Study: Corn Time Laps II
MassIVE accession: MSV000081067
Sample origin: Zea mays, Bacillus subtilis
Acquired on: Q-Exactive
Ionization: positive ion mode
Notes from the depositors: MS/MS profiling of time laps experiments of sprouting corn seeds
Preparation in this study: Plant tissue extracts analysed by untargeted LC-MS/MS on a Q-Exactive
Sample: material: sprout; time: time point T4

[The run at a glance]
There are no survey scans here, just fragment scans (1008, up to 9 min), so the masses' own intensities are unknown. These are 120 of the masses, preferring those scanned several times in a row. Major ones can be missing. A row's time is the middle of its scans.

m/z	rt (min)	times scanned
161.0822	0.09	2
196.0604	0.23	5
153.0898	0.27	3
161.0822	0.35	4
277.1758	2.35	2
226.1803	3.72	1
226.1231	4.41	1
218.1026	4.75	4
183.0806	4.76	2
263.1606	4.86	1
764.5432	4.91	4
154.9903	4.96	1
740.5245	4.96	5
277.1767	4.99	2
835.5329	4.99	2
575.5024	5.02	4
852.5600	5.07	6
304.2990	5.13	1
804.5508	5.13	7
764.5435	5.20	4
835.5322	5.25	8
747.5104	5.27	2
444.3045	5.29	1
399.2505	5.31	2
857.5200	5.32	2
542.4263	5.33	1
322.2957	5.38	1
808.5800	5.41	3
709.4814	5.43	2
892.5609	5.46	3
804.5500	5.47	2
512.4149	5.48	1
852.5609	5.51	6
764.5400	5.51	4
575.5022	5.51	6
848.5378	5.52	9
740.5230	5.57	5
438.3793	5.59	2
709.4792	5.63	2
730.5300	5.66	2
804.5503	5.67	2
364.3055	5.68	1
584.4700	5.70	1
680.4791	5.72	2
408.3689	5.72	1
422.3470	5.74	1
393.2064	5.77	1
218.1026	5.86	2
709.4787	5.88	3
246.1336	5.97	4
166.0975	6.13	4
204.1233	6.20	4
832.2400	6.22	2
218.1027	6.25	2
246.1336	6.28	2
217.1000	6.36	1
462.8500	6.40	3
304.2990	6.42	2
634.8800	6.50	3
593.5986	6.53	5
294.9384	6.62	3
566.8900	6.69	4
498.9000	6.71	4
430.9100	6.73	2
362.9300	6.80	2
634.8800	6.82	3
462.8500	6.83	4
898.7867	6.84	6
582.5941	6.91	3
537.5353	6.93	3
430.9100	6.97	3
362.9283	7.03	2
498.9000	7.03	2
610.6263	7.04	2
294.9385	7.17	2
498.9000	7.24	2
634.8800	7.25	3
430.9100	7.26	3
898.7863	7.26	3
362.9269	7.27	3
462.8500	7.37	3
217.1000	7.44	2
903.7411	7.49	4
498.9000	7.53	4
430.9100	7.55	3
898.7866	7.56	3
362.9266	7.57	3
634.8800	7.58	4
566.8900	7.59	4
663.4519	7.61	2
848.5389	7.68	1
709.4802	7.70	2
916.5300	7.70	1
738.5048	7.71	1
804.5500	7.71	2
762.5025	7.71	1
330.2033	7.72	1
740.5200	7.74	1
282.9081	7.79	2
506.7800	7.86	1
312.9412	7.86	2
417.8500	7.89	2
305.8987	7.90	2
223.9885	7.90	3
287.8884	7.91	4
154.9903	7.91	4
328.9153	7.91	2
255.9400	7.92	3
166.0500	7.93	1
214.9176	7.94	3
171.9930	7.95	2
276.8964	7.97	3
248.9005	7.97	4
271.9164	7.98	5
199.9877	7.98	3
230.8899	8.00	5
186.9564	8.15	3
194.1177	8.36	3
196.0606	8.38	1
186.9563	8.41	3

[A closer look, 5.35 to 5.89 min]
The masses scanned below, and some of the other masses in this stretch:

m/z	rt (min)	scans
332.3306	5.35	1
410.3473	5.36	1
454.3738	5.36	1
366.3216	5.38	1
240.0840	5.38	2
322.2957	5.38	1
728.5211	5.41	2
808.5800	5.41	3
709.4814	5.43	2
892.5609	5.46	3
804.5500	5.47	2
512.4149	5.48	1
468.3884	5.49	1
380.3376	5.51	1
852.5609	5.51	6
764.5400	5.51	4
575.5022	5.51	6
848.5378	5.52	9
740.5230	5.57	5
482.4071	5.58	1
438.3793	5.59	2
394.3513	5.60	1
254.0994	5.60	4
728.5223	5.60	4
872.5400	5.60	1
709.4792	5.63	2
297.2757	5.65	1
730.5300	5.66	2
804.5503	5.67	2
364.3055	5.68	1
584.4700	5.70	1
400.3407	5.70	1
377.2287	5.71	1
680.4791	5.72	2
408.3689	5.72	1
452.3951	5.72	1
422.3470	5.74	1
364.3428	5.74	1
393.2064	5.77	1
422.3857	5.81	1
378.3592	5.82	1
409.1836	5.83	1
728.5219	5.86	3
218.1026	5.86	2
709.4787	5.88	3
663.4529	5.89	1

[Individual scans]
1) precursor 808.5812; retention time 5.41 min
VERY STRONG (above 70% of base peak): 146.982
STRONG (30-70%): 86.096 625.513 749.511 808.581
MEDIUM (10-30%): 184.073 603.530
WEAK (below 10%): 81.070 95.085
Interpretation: Ion C44H84NNaO8P+, likely [M+Na]+ of C44H84NO8P; structure open. Estimated probability 0.72. Likely class: Glycerophospholipids.
Peak assignments: 808.581 = C44H84NNaO8P+ precursor | 749.511 = C41H75NaO8P+ loss of C3H9N | 146.982 = C2H5NaO4P+ | 95.085 = C7H11+ | 86.096 = C5H12N+ | 81.070 = C6H9+

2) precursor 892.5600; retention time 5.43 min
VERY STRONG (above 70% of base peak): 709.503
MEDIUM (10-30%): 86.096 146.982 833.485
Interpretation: Mass differences fit C3H9N to 833.485. Small ions: 86.096 C5H12N+. No formula scored well. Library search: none.

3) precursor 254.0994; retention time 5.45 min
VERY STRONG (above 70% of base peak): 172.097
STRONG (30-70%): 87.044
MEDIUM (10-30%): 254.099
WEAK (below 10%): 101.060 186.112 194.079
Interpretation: [M+Na]+ of C10H17NO5; best candidate, uncertain: 2-[acetyl(2-acetyloxyethyl)amino]ethyl acetate, CC(=O)OCCN(CCOC(C)=O)C(C)=O. Estimated probability 0.65. Likely class: Carboxylic acids and derivatives.
Peak assignments: 254.099 = C10H17NNaO5+ precursor | 194.079 = C8H13NNaO3+ loss of C2H4O2 | 186.112 = C9H16NO3+ loss of CHNaO2 | 172.097 = C8H14NO3+ loss of C2H3NaO2 | 101.060 = C5H9O2+ loss of C5H8NNaO3 | 87.044 = C4H7O2+ loss of C6H10NNaO3
Candidates for C10H17NO5 [M+Na]+, with the chance of each: 2-[acetyl(2-acetyloxyethyl)amino]ethyl acetate, CC(=O)OCCN(CCOC(C)=O)C(C)=O: 0.65 | not listed: 0.35

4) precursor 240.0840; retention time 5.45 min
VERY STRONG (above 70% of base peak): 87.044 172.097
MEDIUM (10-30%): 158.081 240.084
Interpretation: Small ions: 87.044 C4H7O2+. Candidate ion formulas, none certain: C9H15NNaO5+, score 0.15. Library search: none.

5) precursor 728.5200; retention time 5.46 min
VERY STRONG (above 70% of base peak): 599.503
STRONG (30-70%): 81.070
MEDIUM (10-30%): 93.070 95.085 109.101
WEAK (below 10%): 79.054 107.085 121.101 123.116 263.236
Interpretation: Likely CCCCCC=CCC=CCCCCCCCC(=O)OCC(COP(=O)(O)OC)OC(=O)CCCCCCCC=CCC=CCCCCC or a close isomer (C40H71O8P, [M+NH4]+). Estimated probability 0.74. Likely class: Glycerophospholipids.
Peak assignments: 599.503 = C39H67O4+ | 263.236 = C18H31O+ | 123.116 = C9H15+ | 121.101 = C9H13+ | 109.101 = C8H13+ | 107.085 = C8H11+ | 95.085 = C7H11+ | 93.070 = C7H9+ | 81.070 = C6H9+ | 79.054 = C6H7+

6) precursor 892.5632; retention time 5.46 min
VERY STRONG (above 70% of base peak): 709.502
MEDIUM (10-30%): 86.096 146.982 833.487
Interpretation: Mass differences fit C3H9N to 833.487. Small ions: 86.096 C5H12N+. No formula scored well. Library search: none.

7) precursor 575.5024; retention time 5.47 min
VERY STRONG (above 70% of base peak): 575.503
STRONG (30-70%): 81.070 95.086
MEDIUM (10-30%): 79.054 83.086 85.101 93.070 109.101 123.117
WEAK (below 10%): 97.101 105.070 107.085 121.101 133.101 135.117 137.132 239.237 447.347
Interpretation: Tentative composition C37H67O4+. The call may need more than this one scan. Estimated probability 0.66.
Peak assignments: 575.503 = C37H67O4+ precursor | 447.347 = C28H47O4+ loss of C9H20 | 239.237 = C16H31O+ | 137.132 = C10H17+ | 135.117 = C10H15+ | 133.101 = C10H13+ | 123.117 = C9H15+ | 121.101 = C9H13+ | 109.101 = C8H13+ | 107.085 = C8H11+ | 105.070 = C8H9+ | 97.101 = C7H13+ | 95.086 = C7H11+ | 93.070 = C7H9+ | 85.101 = C6H13+ | 83.086 = C6H11+ | 81.070 = C6H9+ | 79.054 = C6H7+

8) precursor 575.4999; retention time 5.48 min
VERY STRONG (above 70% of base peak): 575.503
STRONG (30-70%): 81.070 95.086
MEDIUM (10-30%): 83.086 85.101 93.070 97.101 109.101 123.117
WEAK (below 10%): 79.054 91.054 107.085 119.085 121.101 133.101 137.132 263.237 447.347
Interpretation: Tentative composition C37H67O4+. The call may need more than this one scan. Estimated probability 0.65.
Peak assignments: 575.503 = C37H67O4+ precursor | 447.347 = C28H47O4+ loss of C9H20 | 263.237 = C18H31O+ | 137.132 = C10H17+ | 133.101 = C10H13+ | 123.117 = C9H15+ | 121.101 = C9H13+ | 119.085 = C9H11+ | 109.101 = C8H13+ | 107.085 = C8H11+ | 97.101 = C7H13+ | 95.086 = C7H11+ | 93.070 = C7H9+ | 91.054 = C7H7+ | 85.101 = C6H13+ | 83.086 = C6H11+ | 81.070 = C6H9+ | 79.054 = C6H7+

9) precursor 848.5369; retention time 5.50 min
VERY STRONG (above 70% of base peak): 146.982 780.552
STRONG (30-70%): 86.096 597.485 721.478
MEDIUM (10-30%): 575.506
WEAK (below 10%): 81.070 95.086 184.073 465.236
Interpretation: Tentative composition C45H80NNaO10P+. This ion alone may not settle the call. Estimated probability 0.79.
Peak assignments: 146.982 = C2H5NaO4P+ | 95.086 = C7H11+ | 86.096 = C5H12N+ | 81.070 = C6H9+

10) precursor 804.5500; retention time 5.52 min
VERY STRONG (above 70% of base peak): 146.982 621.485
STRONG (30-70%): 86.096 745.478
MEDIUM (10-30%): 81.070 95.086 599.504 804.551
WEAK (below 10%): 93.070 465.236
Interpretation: Tentatively the lipid PC 36:4 (C44H80NO8P, [M+Na]+). Estimated probability 0.59.
Peak assignments: 804.551 = C44H80NNaO8P+ precursor | 745.478 = C41H71NaO8P+ loss of C3H9N | 146.982 = C2H5NaO4P+ | 95.086 = C7H11+ | 93.070 = C7H9+ | 86.096 = C5H12N+ | 81.070 = C6H9+

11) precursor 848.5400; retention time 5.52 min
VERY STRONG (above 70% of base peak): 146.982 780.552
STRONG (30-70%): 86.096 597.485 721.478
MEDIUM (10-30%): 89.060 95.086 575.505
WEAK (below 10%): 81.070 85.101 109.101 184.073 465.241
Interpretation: Tentative composition C45H80NNaO10P+. This ion alone may not settle the call. Estimated probability 0.84.
Peak assignments: 146.982 = C2H5NaO4P+ | 109.101 = C8H13+ | 95.086 = C7H11+ | 86.096 = C5H12N+ | 85.101 = C6H13+ | 81.070 = C6H9+

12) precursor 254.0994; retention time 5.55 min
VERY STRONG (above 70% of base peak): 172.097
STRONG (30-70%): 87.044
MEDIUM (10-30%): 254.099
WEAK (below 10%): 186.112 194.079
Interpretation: [M+Na]+ of C10H17NO5; best candidate, uncertain: 2-[acetyl(2-acetyloxyethyl)amino]ethyl acetate, CC(=O)OCCN(CCOC(C)=O)C(C)=O. Estimated probability 0.65. Likely class: Carboxylic acids and derivatives.
Peak assignments: 254.099 = C10H17NNaO5+ precursor | 194.079 = C8H13NNaO3+ loss of C2H4O2 | 186.112 = C9H16NO3+ loss of CHNaO2 | 172.097 = C8H14NO3+ loss of C2H3NaO2 | 87.044 = C4H7O2+ loss of C6H10NNaO3
Candidates for C10H17NO5 [M+Na]+, with the chance of each: 2-[acetyl(2-acetyloxyethyl)amino]ethyl acetate, CC(=O)OCCN(CCOC(C)=O)C(C)=O: 0.65 | not listed: 0.35

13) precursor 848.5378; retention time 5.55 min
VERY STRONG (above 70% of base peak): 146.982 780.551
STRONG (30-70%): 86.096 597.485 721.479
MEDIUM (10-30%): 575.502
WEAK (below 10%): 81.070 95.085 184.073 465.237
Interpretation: Small ions: 95.085 C7H11+, 86.096 C5H12N+, 81.070 C6H9+. No formula scored well. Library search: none.

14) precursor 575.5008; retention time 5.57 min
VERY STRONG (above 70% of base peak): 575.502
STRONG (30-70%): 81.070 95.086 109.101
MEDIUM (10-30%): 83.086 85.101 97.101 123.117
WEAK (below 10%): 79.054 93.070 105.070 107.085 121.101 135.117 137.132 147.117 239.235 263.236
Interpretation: Ion C37H67O4+, likely [M+H-H2O]+ of C37H68O5; structure open. A better scan would help confirm this. Estimated probability 0.81.
Peak assignments: 575.502 = C37H67O4+ precursor | 263.236 = C18H31O+ | 239.235 = C16H31O+ | 147.117 = C11H15+ | 137.132 = C10H17+ | 135.117 = C10H15+ | 123.117 = C9H15+ | 121.101 = C9H13+ | 109.101 = C8H13+ | 107.085 = C8H11+ | 105.070 = C8H9+ | 97.101 = C7H13+ | 95.086 = C7H11+ | 93.070 = C7H9+ | 85.101 = C6H13+ | 83.086 = C6H11+ | 81.070 = C6H9+ | 79.054 = C6H7+

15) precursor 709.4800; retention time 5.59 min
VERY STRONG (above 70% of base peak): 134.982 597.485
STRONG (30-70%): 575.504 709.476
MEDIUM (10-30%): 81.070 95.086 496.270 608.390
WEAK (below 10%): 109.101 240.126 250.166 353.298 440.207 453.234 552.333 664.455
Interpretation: Ion C38H71NaO8P+, likely [M+Na]+ of C38H71O8P; structure open. Estimated probability 0.90. Likely class: Glycerophospholipids.
Peak assignments: 709.476 = C38H71NaO8P+ precursor | 134.982 = CH5NaO4P+ | 109.101 = C8H13+ | 95.086 = C7H11+ | 81.070 = C6H9+

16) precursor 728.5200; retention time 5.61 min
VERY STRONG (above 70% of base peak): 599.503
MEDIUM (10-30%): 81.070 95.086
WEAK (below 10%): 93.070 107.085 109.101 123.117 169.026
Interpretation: Likely CCCCCC=CCC=CCCCCCCCC(=O)OCC(COP(=O)(O)OC)OC(=O)CCCCCCCC=CCC=CCCCCC or a close isomer (C40H71O8P, [M+NH4]+). Estimated probability 0.74. Likely class: Glycerophospholipids.
Peak assignments: 599.503 = C39H67O4+ | 169.026 = C4H10O5P+ | 123.117 = C9H15+ | 109.101 = C8H13+ | 107.085 = C8H11+ | 95.086 = C7H11+ | 93.070 = C7H9+ | 81.070 = C6H9+

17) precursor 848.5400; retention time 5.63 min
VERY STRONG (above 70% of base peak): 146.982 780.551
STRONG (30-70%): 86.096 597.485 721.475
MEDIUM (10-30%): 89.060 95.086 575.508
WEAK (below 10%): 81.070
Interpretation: Tentative composition C45H80NNaO10P+. This ion alone may not settle the call. Estimated probability 0.85.
Peak assignments: 721.475 = C39H71NaO8P+ loss of C6H9NO2 | 146.982 = C2H5NaO4P+ | 95.086 = C7H11+ | 86.096 = C5H12N+ | 81.070 = C6H9+

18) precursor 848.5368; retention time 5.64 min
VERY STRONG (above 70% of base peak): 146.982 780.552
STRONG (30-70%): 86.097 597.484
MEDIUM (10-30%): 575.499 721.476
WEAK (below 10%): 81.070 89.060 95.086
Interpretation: Tentative composition C45H80NNaO10P+. This ion alone may not settle the call. Estimated probability 0.76.
Peak assignments: 146.982 = C2H5NaO4P+ | 95.086 = C7H11+ | 86.097 = C5H12N+ | 81.070 = C6H9+

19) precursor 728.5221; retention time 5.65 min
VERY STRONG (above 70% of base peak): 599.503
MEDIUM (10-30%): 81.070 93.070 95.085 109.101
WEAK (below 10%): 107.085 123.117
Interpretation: Likely CCCCCC=CCC=CCCCCCCCC(=O)OCC(COP(=O)(O)OC)OC(=O)CCCCCCCC=CCC=CCCCCC or a close isomer (C40H71O8P, [M+NH4]+). Estimated probability 0.73. Likely class: Glycerophospholipids.
Peak assignments: 599.503 = C39H67O4+ | 123.117 = C9H15+ | 109.101 = C8H13+ | 107.085 = C8H11+ | 95.085 = C7H11+ | 93.070 = C7H9+ | 81.070 = C6H9+

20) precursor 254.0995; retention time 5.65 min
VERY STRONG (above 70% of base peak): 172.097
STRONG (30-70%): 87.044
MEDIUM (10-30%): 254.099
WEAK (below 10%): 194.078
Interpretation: [M+Na]+ of C10H17NO5; best candidate, uncertain: 2-[acetyl(2-acetyloxyethyl)amino]ethyl acetate, CC(=O)OCCN(CCOC(C)=O)C(C)=O. Estimated probability 0.65. Likely class: Carboxylic acids and derivatives.
Peak assignments: 254.099 = C10H17NNaO5+ precursor | 194.078 = C8H13NNaO3+ loss of C2H4O2 | 172.097 = C8H14NO3+ loss of C2H3NaO2 | 87.044 = C4H7O2+ loss of C6H10NNaO3
Candidates for C10H17NO5 [M+Na]+, with the chance of each: 2-[acetyl(2-acetyloxyethyl)amino]ethyl acetate, CC(=O)OCCN(CCOC(C)=O)C(C)=O: 0.65 | not listed: 0.35

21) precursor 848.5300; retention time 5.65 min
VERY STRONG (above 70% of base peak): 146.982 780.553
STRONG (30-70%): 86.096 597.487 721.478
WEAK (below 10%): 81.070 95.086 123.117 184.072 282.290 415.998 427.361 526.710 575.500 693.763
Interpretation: Small ions: 86.096 C5H12N+, 81.070 C6H9+. No formula scored well. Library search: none.

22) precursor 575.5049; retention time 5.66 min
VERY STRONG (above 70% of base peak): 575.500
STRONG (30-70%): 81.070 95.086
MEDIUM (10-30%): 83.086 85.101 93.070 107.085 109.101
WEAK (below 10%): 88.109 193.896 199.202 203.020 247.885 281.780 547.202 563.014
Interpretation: Ion C37H67O4+, likely [M+H-H2O]+ of C37H68O5; structure open. Estimated probability 0.87. Likely class: Glycerolipids. A better scan would help confirm this.
Peak assignments: 575.500 = C37H67O4+ precursor | 109.101 = C8H13+ | 107.085 = C8H11+ | 95.086 = C7H11+ | 93.070 = C7H9+ | 85.101 = C6H13+ | 83.086 = C6H11+ | 81.070 = C6H9+

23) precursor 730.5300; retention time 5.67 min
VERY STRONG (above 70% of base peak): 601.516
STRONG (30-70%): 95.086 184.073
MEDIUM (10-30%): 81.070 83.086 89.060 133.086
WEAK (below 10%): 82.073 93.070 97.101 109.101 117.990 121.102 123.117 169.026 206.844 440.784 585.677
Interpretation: Small ions: 123.117 C9H15+, 121.102 C9H13+, 109.101 C8H13+, 97.101 C7H13+, 95.086 C7H11+, 93.070 C7H9+, 89.060 C4H9O2+, 83.086 C6H11+, 81.070 C6H9+. No formula scored well. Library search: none.

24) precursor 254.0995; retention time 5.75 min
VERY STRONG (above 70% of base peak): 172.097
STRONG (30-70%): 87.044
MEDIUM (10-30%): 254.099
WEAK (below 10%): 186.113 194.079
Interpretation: [M+Na]+ of C10H17NO5; best candidate, uncertain: 2-[acetyl(2-acetyloxyethyl)amino]ethyl acetate, CC(=O)OCCN(CCOC(C)=O)C(C)=O. Estimated probability 0.65. Likely class: Carboxylic acids and derivatives.
Peak assignments: 254.099 = C10H17NNaO5+ precursor | 194.079 = C8H13NNaO3+ loss of C2H4O2 | 186.113 = C9H16NO3+ loss of CHNaO2 | 172.097 = C8H14NO3+ loss of C2H3NaO2 | 87.044 = C4H7O2+ loss of C6H10NNaO3
Candidates for C10H17NO5 [M+Na]+, with the chance of each: 2-[acetyl(2-acetyloxyethyl)amino]ethyl acetate, CC(=O)OCCN(CCOC(C)=O)C(C)=O: 0.65 | not listed: 0.35

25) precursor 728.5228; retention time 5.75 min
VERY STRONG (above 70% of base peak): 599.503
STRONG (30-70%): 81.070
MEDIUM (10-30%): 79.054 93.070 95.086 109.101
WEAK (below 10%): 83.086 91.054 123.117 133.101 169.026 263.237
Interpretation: Likely CCCCCC=CCC=CCCCCCCCC(=O)OCC(COP(=O)(O)OC)OC(=O)CCCCCCCC=CCC=CCCCCC or a close isomer (C40H71O8P, [M+NH4]+). Estimated probability 0.74. Likely class: Glycerophospholipids.
Peak assignments: 599.503 = C39H67O4+ | 263.237 = C18H31O+ | 169.026 = C4H10O5P+ | 133.101 = C10H13+ | 123.117 = C9H15+ | 109.101 = C8H13+ | 95.086 = C7H11+ | 93.070 = C7H9+ | 91.054 = C7H7+ | 83.086 = C6H11+ | 81.070 = C6H9+ | 79.054 = C6H7+

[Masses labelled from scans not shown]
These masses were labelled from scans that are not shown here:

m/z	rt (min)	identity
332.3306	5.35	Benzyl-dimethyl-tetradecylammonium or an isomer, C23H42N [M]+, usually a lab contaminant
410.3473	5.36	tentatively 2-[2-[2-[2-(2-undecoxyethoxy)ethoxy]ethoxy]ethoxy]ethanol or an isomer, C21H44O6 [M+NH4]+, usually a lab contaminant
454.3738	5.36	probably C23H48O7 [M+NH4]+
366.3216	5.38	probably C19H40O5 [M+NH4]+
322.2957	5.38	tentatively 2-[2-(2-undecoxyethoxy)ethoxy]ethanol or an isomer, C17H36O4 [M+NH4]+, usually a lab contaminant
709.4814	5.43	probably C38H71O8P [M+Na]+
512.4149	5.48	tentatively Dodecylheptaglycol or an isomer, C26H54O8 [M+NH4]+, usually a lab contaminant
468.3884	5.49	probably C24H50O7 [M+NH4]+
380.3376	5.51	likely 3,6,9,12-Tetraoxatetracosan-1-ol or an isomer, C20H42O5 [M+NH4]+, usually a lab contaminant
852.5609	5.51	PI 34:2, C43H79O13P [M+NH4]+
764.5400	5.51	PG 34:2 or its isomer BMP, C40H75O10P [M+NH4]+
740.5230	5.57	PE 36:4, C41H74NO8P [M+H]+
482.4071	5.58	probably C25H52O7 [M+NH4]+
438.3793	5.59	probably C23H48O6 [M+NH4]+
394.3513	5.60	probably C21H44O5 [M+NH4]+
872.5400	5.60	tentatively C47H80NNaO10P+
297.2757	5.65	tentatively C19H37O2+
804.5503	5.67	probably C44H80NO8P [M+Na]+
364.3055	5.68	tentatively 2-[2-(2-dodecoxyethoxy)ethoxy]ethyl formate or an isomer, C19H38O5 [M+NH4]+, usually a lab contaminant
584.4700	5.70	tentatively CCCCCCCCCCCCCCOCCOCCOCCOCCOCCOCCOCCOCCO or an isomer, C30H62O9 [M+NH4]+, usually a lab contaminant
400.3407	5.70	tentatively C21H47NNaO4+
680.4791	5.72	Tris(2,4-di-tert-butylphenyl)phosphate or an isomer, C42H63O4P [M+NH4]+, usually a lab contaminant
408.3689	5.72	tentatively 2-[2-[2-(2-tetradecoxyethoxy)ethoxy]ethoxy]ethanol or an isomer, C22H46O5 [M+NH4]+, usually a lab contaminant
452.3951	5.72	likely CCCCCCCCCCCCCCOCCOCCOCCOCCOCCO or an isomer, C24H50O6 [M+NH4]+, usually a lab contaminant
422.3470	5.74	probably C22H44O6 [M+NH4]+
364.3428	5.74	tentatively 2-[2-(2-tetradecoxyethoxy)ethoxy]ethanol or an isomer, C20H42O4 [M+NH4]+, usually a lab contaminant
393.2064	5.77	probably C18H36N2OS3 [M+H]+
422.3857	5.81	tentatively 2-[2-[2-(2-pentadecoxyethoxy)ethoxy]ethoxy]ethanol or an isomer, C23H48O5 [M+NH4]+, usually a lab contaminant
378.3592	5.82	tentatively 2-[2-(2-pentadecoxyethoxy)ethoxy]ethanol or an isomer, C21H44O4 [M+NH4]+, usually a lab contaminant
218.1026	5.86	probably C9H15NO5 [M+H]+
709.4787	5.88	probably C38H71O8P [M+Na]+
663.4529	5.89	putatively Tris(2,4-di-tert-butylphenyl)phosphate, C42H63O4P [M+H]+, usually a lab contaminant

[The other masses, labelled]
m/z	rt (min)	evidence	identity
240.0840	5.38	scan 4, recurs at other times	no label (perhaps background, or a peak's tail)
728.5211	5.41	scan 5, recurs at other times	likely CCCCCC=CCC=CCCCCCCCC(=O)OCC(COP(=O)(O)OC)OC(=O)CCCCCCCC=CCC=CCCCCC or an isomer, C40H71O8P [M+NH4]+ (perhaps background, or a peak's tail)
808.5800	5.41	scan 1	probably C44H84NO8P [M+Na]+
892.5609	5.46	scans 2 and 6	no label
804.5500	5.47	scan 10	tentatively PC 36:4, C44H80NO8P [M+Na]+
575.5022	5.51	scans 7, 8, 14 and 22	probably C37H68O5 [M+H-H2O]+
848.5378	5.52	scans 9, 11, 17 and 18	tentatively C45H80NNaO10P+
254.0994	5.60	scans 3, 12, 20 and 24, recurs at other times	tentatively 2-[acetyl(2-acetyloxyethyl)amino]ethyl acetate, C10H17NO5 [M+Na]+, usually a lab contaminant (perhaps background, or a peak's tail)
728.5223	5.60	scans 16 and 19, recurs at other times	likely CCCCCC=CCC=CCCCCCCCC(=O)OCC(COP(=O)(O)OC)OC(=O)CCCCCCCC=CCC=CCCCCC or an isomer, C40H71O8P [M+NH4]+ (perhaps background, or a peak's tail)
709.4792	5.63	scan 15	probably C38H71O8P [M+Na]+
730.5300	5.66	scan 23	no label
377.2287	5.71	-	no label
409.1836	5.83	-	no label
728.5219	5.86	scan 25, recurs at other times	likely CCCCCC=CCC=CCCCCCCCC(=O)OCC(COP(=O)(O)OC)OC(=O)CCCCCCCC=CCC=CCCCCC or an isomer, C40H71O8P [M+NH4]+ (perhaps background, or a peak's tail)